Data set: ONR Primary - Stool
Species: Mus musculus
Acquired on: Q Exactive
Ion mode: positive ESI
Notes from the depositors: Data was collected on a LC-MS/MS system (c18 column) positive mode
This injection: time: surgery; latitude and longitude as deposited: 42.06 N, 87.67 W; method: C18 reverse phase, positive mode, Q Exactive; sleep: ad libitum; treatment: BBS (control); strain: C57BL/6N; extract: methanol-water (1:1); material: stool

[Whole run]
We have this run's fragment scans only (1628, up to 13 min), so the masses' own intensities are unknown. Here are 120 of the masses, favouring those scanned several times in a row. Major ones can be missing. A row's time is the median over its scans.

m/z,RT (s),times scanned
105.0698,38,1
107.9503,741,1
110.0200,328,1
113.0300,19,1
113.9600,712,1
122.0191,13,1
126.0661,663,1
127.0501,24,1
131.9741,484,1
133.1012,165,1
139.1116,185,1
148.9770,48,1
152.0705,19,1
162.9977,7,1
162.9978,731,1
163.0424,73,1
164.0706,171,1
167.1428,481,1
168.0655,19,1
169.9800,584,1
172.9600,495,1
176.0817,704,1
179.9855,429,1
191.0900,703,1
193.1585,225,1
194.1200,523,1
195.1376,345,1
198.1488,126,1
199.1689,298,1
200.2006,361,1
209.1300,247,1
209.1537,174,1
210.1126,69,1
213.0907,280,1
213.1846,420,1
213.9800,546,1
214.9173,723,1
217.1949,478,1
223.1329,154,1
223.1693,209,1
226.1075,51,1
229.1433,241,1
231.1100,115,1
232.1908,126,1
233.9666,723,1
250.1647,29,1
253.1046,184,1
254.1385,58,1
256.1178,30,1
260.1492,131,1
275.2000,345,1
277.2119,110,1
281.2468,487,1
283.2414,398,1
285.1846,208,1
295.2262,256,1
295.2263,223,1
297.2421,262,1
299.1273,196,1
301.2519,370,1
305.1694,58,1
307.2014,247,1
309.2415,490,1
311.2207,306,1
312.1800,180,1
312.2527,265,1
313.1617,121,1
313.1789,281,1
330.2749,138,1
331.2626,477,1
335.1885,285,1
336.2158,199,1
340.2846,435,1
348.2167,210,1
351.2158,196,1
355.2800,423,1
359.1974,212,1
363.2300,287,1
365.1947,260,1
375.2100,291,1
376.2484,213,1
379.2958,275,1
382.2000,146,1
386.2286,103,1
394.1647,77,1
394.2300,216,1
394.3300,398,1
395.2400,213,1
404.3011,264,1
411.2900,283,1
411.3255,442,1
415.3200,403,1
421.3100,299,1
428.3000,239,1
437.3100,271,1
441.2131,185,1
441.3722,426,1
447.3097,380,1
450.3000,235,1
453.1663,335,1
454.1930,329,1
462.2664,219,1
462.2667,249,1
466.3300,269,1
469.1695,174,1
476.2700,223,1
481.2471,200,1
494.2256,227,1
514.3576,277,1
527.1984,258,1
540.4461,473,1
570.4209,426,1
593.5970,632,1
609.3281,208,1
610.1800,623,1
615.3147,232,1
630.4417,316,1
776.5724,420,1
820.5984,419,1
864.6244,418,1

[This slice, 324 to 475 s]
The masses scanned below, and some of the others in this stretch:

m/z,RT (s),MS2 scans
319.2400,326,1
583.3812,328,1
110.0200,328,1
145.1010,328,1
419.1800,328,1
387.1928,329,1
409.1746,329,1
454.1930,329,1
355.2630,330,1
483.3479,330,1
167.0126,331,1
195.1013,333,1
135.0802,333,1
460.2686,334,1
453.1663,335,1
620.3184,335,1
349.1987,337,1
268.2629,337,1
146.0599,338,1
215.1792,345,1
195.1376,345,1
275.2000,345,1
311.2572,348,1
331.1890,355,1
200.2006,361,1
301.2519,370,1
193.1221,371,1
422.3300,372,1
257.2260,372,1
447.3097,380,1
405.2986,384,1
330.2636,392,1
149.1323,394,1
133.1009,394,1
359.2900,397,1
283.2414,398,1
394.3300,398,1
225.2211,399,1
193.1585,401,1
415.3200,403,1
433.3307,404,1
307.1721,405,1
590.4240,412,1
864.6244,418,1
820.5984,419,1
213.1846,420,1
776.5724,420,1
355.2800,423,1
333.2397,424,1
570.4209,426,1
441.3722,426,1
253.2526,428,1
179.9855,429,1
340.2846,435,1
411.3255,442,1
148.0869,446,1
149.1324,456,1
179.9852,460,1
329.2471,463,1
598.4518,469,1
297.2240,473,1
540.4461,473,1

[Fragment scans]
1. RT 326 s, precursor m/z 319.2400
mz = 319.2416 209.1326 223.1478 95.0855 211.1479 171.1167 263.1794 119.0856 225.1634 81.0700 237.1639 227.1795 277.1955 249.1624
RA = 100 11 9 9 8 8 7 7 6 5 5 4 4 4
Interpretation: Best ion formula, uncertain: C24H31+.
Peak assignments:
81.0700 C6H9+
95.0855 C7H11+
119.0856 C9H11+
171.1167 C13H15+ loss of C11H16
209.1326 C16H17+ loss of C8H14
211.1479 C16H19+ loss of C8H12
223.1478 C17H19+ loss of C7H12
225.1634 C17H21+ loss of C7H10
227.1795 C17H23+ loss of C7H8
237.1639 C18H21+ loss of C6H10
263.1794 C20H23+ loss of C4H8
277.1955 C21H25+ loss of C3H6
319.2416 C24H31+ (precursor)

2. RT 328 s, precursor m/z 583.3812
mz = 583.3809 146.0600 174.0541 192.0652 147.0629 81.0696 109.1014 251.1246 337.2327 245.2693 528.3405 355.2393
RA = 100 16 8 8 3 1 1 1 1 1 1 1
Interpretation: Fragments with one fitting formula: 109.1014 C8H13+, 81.0696 C6H9+. No formula scored well. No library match.

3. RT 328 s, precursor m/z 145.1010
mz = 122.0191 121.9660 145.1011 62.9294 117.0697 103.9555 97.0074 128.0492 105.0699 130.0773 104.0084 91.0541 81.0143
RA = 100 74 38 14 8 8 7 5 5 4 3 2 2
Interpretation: Best ion formula, uncertain: C11H13+. Possibly formed in the source. Some main peaks are unassigned, so the spectrum may be mixed.

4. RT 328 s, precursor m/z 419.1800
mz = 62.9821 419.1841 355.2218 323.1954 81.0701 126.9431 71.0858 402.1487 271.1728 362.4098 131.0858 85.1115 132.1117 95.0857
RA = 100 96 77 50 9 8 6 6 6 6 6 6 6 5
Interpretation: Fragments with one fitting formula: 131.0858 C10H11+, 95.0857 C7H11+, 81.0701 C6H9+, 71.0858 C5H11+. No formula scored well. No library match.

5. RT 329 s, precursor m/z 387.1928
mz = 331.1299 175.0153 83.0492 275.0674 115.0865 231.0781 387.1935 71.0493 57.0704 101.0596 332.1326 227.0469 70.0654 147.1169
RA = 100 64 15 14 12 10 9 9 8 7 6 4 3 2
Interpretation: Best ion formula, uncertain: C21H27N2O5+.
Peak assignments:
57.0704 C4H9+
71.0493 C4H7O+
83.0492 C5H7O+
101.0596 C5H9O2+
115.0865 C5H11N2O+
275.0674 C13H11N2O5+ loss of C8H16
331.1299 C17H19N2O5+ loss of C4H8
387.1935 C21H27N2O5+ (precursor)

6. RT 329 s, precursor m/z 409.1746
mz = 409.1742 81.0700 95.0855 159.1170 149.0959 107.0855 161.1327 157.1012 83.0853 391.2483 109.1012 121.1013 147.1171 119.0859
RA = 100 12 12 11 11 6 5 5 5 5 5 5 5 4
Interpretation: Best ion formula, uncertain: C21H26N2NaO5+. Another ion of the same compound would help confirm this.
Peak assignments:
81.0700 C6H9+
83.0853 C6H11+
95.0855 C7H11+
107.0855 C8H11+
109.1012 C8H13+
119.0859 C9H11+
121.1013 C9H13+
147.1171 C11H15+
149.0959 C10H13O+
157.1012 C12H13+
159.1170 C12H15+
161.1327 C12H17+
409.1742 C21H26N2NaO5+ (precursor)

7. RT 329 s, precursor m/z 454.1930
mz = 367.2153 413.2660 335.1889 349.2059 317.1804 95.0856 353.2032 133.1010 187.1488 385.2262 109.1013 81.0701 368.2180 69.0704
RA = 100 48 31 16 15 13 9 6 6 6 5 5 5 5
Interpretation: Fragments with one fitting formula: 133.1010 C10H13+, 109.1013 C8H13+, 95.0856 C7H11+, 81.0701 C6H9+. No formula scored well. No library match.

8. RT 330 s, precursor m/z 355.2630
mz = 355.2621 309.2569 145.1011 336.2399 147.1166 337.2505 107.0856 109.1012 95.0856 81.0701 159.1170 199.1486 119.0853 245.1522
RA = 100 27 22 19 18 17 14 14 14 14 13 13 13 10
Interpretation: Tentatively 12-Ketolithocholic acid, CC(CCC(=O)O)C1CCC2C3CCC4CC(O)CCC4(C)C3CC(=O)C12C (C24H38O4, [M+H-2H2O]+). Likely class: Steroids and steroid derivatives.
Peak assignments:
81.0701 C6H9+
95.0856 C7H11+
107.0856 C8H11+
109.1012 C8H13+
119.0853 C9H11+
145.1011 C11H13+
147.1166 C11H15+
159.1170 C12H15+ loss of C12H20O2
199.1486 C15H19+ loss of C9H16O2
309.2569 C23H33+ loss of CH2O2
355.2621 C24H35O2+ (precursor)
Chance of each structure for C24H38O4 [M+H-2H2O]+:
12-Ketolithocholic acid, CC(CCC(=O)O)C1CCC2C3CCC4CC(O)CCC4(C)C3CC(=O)C12C: 59%
not listed: 41%

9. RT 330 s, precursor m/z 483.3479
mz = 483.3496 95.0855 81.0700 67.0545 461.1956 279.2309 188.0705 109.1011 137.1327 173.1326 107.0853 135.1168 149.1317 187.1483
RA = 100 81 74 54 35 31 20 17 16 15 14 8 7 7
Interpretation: Fragments with one fitting formula: 173.1326 C13H17+, 137.1327 C10H17+, 135.1168 C10H15+, 109.1011 C8H13+, 107.0853 C8H11+, 95.0855 C7H11+, 81.0700 C6H9+, 67.0545 C5H7+. Ranked ion formulas (unconfirmed): C31H47O4+ 0.30. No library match.

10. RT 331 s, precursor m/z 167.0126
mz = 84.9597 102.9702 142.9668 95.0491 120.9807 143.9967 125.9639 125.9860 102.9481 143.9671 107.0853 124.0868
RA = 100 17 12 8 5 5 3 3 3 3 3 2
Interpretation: Likely inorganic or metal-containing ion.

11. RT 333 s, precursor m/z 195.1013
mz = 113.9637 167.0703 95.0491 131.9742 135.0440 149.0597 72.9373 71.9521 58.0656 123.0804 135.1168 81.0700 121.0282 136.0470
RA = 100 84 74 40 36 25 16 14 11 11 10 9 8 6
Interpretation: C11H15O3+; most likely C11H14O3 as [M+H]+. No structure assigned. Likely class: Benzene and substituted derivatives.
Peak assignments:
81.0700 C6H9+ loss of C5H6O3
95.0491 C6H7O+ loss of C5H8O2
121.0282 C7H5O2+ loss of C4H10O
123.0804 C8H11O+ loss of C3H4O2
135.0440 C8H7O2+ loss of C3H8O
149.0597 C9H9O2+ loss of C2H6O
167.0703 C9H11O3+ loss of C2H4
Chance of each structure for C11H14O3 [M+H]+:
Ethyl 4-ethoxybenzoate, CCOC(=O)c1ccc(OCC)cc1: 44%
not listed: 56%

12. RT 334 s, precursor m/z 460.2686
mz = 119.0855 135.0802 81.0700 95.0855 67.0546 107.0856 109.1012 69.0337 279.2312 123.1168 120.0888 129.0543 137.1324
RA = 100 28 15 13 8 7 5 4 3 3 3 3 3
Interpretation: Best ion formula, uncertain: C26H38NO6+. This scan alone may not settle the call.
Peak assignments:
67.0546 C5H7+
69.0337 C4H5O+
81.0700 C6H9+
95.0855 C7H11+
107.0856 C8H11+
109.1012 C8H13+
119.0855 C9H11+
135.0802 C9H11O+

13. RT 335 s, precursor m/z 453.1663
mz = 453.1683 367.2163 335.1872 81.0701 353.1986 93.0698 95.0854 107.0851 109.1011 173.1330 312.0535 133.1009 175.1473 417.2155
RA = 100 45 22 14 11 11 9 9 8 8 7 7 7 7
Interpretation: Best ion formula, uncertain: C24H30KO6+. This scan alone may not settle the call.

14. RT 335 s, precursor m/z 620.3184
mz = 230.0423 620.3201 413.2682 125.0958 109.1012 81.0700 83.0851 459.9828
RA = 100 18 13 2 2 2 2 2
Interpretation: Best ion formula, uncertain: C29H51NO11P+. Another ion of the same compound would help confirm this.
Peak assignments:
230.0423 C5H13NO7P+
413.2682 C26H37O4+
620.3201 C29H51NO11P+ (precursor)

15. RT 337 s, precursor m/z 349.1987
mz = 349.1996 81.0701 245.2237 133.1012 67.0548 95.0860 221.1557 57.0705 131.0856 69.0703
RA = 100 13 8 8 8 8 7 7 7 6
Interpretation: C18H30NaO5+; most likely C18H30O5 as [M+Na]+. No structure assigned. This scan alone may not settle the call.
Peak assignments:
57.0705 C4H9+
67.0548 C5H7+
69.0703 C5H9+
81.0701 C6H9+
95.0860 C7H11+
131.0856 C10H11+
133.1012 C10H13+
349.1996 C18H30NaO5+ (precursor)

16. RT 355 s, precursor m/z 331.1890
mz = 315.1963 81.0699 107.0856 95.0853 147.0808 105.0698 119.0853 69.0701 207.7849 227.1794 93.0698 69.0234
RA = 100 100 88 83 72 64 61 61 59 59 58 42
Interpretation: Best ion formula, uncertain: C20H27O4+. This scan alone may not settle the call.
Peak assignments:
69.0701 C5H9+
81.0699 C6H9+
93.0698 C7H9+
95.0853 C7H11+
105.0698 C8H9+
107.0856 C8H11+
119.0853 C9H11+
147.0808 C10H11O+ loss of C10H16O3
227.1794 C17H23+ loss of C3H4O4

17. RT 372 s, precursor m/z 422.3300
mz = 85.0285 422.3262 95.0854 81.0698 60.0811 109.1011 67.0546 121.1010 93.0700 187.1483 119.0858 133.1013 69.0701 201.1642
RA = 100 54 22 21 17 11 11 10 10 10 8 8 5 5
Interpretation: Fragments with one fitting formula: 133.1013 C10H13+, 121.1010 C9H13+, 119.0858 C9H11+, 109.1011 C8H13+, 95.0854 C7H11+, 93.0700 C7H9+, 85.0285 C4H5O2+, 81.0698 C6H9+, 67.0546 C5H7+, 60.0811 C3H10N+. Possible markers: 85.0285 (the acylcarnitine marker). Ranked ion formulas (unconfirmed): C22H48NO4S+ 0.11. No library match.

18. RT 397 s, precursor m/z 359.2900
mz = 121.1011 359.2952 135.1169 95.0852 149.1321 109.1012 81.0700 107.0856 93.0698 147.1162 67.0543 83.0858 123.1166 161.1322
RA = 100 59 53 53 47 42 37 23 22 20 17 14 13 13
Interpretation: Fragments with one fitting formula: 149.1321 C11H17+, 147.1162 C11H15+, 135.1169 C10H15+, 123.1166 C9H15+, 121.1011 C9H13+, 109.1012 C8H13+, 107.0856 C8H11+, 95.0852 C7H11+, 93.0698 C7H9+, 83.0858 C6H11+, 81.0700 C6H9+, 67.0543 C5H7+. No formula scored well. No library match. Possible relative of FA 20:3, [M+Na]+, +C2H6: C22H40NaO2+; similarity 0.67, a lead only.

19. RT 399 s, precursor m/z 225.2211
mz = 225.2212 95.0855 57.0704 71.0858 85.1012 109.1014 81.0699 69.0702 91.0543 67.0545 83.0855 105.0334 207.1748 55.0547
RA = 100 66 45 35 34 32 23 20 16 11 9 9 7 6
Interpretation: The ion is C15H29O+. Likely class: Fatty Acyls.
Peak assignments:
55.0547 C4H7+ loss of C11H22O
57.0704 C4H9+ loss of C11H20O
67.0545 C5H7+ loss of C10H22O
69.0702 C5H9+ loss of C10H20O
71.0858 C5H11+ loss of C10H18O
81.0699 C6H9+ loss of C9H20O
83.0855 C6H11+ loss of C9H18O
85.1012 C6H13+ loss of C9H16O
95.0855 C7H11+ loss of C8H18O
109.1014 C8H13+ loss of C7H16O
225.2212 C15H29O+ (precursor)

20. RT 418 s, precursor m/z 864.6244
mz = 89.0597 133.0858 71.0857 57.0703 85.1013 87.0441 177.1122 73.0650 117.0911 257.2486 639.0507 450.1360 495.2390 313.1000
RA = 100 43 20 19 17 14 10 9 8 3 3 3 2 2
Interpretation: C42H90NO16+; most likely C42H86O16 as [M+NH4]+. No structure assigned. Likely class: Organooxygen compounds.
Peak assignments:
57.0703 C4H9+
71.0857 C5H11+
73.0650 C4H9O+
85.1013 C6H13+
87.0441 C4H7O2+
89.0597 C4H9O2+
117.0911 C6H13O2+
133.0858 C6H13O3+
177.1122 C8H17O4+

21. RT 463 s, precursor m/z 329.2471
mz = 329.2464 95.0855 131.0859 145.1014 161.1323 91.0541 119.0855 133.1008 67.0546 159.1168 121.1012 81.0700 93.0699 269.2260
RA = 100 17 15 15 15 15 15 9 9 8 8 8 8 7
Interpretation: Likely the lipid FA 22:5;O (C22H34O3, [M+H-H2O]+).
Peak assignments:
67.0546 C5H7+
81.0700 C6H9+
91.0541 C7H7+
93.0699 C7H9+
95.0855 C7H11+
119.0855 C9H11+
121.1012 C9H13+
131.0859 C10H11+ loss of C12H22O2
133.1008 C10H13+ loss of C12H20O2
145.1014 C11H13+ loss of C11H20O2
159.1168 C12H15+ loss of C10H18O2
161.1323 C12H17+ loss of C10H16O2
269.2260 C20H29+ loss of C2H4O2
329.2464 C22H33O2+ (precursor)

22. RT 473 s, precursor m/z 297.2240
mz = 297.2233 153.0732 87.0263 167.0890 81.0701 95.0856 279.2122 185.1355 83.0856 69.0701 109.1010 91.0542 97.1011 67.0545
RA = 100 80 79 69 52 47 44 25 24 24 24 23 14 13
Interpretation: Ranked ion formulas (unconfirmed): C18H33OS+ 0.56. Assuming C18H33OS+: assigned ions: 185.1355 C11H21S+, 167.0890 C10H15S+, 153.0732 C9H13S+, 109.1010 C8H13+, 97.1011 C7H13+, 95.0856 C7H11+, 91.0542 C7H7+, 87.0263 C4H7S+, 83.0856 C6H11+, 81.0701 C6H9+, 69.0701 C5H9+, 67.0545 C5H7+. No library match. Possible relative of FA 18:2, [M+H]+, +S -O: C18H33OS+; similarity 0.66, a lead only.

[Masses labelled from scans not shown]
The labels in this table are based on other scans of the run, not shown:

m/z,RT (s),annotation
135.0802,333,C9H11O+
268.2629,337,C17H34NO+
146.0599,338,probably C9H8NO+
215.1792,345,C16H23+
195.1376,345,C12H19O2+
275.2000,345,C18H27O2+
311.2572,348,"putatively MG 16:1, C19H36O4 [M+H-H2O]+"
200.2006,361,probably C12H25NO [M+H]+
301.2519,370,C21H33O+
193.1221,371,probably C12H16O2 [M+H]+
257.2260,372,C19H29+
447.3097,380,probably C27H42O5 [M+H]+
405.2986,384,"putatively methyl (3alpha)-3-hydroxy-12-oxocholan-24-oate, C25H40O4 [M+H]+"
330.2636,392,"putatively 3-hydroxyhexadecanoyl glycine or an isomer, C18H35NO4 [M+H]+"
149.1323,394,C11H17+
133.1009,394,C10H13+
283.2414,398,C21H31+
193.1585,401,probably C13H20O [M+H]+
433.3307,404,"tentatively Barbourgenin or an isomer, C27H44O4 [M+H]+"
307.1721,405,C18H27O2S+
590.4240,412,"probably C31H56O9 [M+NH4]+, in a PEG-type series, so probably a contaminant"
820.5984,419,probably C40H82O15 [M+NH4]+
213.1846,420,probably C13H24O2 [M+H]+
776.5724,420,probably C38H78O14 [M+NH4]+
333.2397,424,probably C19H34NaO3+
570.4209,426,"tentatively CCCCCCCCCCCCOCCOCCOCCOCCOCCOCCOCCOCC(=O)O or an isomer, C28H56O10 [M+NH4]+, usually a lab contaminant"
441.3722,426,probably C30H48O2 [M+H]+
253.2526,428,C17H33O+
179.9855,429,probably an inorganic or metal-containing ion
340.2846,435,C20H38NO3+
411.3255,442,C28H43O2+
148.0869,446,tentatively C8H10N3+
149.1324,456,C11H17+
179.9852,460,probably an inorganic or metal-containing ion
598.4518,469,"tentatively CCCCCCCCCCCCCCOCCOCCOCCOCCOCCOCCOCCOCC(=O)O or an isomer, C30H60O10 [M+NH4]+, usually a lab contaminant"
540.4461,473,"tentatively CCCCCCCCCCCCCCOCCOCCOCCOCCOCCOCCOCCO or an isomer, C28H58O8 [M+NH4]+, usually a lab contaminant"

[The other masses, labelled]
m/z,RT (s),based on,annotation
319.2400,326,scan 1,tentatively C24H31+
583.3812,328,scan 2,unlabelled
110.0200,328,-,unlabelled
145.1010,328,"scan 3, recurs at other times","tentatively C11H13+ (the spectrum may be mixed) (perhaps background, or a peak's tail)"
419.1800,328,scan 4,unlabelled
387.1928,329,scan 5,tentatively C21H27N2O5+
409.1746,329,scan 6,tentatively C21H26N2NaO5+
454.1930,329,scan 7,unlabelled
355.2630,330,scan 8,"tentatively 12-Ketolithocholic acid, C24H38O4 [M+H-2H2O]+"
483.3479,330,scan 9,unlabelled
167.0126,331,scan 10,probably an inorganic or metal-containing ion
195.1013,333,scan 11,probably C11H14O3 [M+H]+
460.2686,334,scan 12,tentatively C26H38NO6+
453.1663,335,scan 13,tentatively C24H30KO6+
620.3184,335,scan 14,tentatively C29H51NO11P+
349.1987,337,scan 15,probably C18H30O5 [M+Na]+
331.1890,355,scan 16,tentatively C20H27O4+
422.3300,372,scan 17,unlabelled
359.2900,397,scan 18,unlabelled
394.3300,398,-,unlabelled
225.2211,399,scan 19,C15H29O+
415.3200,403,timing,probably [M+H-H2O]+ of the molecule that gives 433.3307 (tentatively Barbourgenin or an isomer)
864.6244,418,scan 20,probably C42H86O16 [M+NH4]+
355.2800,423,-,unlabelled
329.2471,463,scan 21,"likely FA 22:5;O, C22H34O3 [M+H-H2O]+"
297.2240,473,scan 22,unlabelled

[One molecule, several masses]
- At 404 s, 2 masses probably come from one molecule, tentatively Barbourgenin or an isomer (C27H44O4): 433.3307 [M+H]+ and 415.3200 [M+H-H2O]+.